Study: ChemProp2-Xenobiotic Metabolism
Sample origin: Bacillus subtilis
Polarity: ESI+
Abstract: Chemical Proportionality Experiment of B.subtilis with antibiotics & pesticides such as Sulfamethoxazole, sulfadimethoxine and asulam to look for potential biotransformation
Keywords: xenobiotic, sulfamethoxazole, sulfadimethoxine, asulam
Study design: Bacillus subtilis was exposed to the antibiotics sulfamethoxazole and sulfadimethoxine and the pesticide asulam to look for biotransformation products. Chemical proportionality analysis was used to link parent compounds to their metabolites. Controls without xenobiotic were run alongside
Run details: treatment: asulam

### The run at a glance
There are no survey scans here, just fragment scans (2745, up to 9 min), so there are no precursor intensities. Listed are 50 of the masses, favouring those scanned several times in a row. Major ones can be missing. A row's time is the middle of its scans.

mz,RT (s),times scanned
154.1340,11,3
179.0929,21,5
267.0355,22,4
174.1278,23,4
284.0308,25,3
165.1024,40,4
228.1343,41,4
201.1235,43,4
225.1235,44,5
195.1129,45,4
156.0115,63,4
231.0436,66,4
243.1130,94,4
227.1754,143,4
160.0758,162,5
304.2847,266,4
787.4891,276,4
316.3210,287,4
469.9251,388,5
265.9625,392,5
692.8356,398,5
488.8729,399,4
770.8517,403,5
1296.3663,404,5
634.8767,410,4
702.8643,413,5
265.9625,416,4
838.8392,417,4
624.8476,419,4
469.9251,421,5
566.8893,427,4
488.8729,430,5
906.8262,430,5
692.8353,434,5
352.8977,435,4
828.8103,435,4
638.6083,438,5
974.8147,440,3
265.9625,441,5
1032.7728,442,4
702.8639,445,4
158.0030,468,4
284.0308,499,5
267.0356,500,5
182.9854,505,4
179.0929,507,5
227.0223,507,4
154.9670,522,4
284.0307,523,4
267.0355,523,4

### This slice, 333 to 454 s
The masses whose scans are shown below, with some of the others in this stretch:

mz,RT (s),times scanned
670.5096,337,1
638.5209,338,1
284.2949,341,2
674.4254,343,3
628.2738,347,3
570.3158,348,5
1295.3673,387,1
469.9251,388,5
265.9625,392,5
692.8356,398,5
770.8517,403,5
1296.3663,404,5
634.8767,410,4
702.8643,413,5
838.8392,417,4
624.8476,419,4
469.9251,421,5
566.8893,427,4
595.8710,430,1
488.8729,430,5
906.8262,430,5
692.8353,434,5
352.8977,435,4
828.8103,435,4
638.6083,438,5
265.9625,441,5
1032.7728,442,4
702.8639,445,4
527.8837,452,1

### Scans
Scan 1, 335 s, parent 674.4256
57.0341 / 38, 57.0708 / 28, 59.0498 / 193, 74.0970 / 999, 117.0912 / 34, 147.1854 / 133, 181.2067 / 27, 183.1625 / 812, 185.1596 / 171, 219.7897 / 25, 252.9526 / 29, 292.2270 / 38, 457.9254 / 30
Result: Formula candidates: C38H60NO9+ 0.14. Low-mass fragments fit 74.0970 C4H12N+.

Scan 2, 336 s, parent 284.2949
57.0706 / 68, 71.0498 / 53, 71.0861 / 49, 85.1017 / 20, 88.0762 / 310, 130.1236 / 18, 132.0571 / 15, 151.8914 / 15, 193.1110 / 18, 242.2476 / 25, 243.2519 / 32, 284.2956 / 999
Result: Likely N-tetradecylbutanamide, CCCCCCCCCCCCCCNC(=O)CCC or a close isomer (C18H37NO, [M+H]+). Estimated probability 0.72.

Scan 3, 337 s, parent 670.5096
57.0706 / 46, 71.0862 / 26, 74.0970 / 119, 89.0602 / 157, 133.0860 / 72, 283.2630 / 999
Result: Peaks explained: 283.2630 C18H35O2+, 133.0860 C6H13O3+, 89.0602 C4H9O2+. [M+NH4]+ of C34H68O11; a weak lead is CCCCCCCCCCCCCCCC(=O)OCCOCCOCCOCCOCCOCCOCCOCCOCCO or something close to it. Estimated probability 0.66.

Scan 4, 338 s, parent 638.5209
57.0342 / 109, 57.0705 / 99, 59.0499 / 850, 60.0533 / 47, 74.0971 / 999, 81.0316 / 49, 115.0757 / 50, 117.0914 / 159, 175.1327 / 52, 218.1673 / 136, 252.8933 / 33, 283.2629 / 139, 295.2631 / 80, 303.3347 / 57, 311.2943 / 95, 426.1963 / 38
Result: Ion formula probably C34H72NO9+. This scan alone may not settle the call. Estimated probability 0.87.

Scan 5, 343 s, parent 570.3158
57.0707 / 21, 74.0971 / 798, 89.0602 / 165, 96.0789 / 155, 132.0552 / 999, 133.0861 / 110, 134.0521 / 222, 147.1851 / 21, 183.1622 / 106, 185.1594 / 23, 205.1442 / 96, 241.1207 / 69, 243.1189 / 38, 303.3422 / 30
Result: Low-mass fragments fit 133.0861 C6H13O3+, 89.0602 C4H9O2+. Commonly read as 89.0602 (polyethylene glycol unit), though other structures fit.

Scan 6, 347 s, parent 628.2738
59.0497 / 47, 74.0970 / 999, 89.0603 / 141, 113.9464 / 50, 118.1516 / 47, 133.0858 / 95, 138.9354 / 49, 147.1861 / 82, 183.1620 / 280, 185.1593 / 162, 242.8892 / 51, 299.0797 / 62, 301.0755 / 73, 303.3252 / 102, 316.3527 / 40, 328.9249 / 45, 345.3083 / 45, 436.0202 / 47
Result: Low-mass fragments fit 133.0858 C6H13O3+, 89.0603 C4H9O2+, 74.0970 C4H12N+.

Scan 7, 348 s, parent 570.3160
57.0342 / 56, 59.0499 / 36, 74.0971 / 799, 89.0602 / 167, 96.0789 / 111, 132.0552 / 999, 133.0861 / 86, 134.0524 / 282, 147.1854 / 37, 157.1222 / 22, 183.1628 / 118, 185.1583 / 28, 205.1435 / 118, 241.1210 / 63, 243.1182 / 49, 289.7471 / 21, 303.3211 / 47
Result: Low-mass fragments fit 133.0861 C6H13O3+, 89.0602 C4H9O2+. Commonly read as 89.0602 (polyethylene glycol unit), though other structures fit.

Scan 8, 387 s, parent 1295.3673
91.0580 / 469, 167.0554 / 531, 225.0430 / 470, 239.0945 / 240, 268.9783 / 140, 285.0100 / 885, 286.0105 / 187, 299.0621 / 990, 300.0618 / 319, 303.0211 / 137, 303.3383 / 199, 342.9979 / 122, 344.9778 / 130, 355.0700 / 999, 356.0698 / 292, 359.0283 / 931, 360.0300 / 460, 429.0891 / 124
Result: Likely siloxane background ion. Estimated probability 0.95.

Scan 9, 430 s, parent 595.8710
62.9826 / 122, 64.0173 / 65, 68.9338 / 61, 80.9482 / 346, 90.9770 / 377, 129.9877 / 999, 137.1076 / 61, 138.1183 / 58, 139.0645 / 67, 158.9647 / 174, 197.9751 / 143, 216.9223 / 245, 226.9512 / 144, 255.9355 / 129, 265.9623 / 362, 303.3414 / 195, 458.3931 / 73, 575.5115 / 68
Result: Likely inorganic or metal-containing ion. Estimated probability 0.80.

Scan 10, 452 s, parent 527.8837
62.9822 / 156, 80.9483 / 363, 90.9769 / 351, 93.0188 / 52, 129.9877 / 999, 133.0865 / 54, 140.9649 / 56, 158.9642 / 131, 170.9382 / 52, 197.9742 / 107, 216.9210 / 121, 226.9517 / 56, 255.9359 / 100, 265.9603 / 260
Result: Likely inorganic or metal-containing ion. Estimated probability 0.80.

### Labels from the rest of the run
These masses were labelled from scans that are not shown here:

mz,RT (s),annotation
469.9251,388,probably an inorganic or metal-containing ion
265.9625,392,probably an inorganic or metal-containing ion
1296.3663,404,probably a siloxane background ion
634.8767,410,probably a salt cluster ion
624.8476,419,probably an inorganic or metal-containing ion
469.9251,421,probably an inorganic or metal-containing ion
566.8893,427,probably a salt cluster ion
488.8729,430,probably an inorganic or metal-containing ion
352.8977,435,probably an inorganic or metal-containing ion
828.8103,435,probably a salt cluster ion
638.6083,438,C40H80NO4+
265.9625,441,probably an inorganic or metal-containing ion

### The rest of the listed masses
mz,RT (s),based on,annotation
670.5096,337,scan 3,"tentatively CCCCCCCCCCCCCCCC(=O)OCCOCCOCCOCCOCCOCCOCCOCCOCCO or an isomer, C34H68O11 [M+NH4]+, usually a lab contaminant"
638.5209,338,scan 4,tentatively C34H72NO9+
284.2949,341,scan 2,"likely N-tetradecylbutanamide or an isomer, C18H37NO [M+H]+"
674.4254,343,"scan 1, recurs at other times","unknown (perhaps background, or a peak's tail)"
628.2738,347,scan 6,unknown
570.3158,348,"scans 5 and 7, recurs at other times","unknown (perhaps background, or a peak's tail)"
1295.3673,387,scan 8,probably a siloxane background ion
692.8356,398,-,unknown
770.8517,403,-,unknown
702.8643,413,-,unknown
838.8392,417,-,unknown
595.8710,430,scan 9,probably an inorganic or metal-containing ion
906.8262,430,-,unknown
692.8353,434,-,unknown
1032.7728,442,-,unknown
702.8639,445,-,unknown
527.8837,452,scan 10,probably an inorganic or metal-containing ion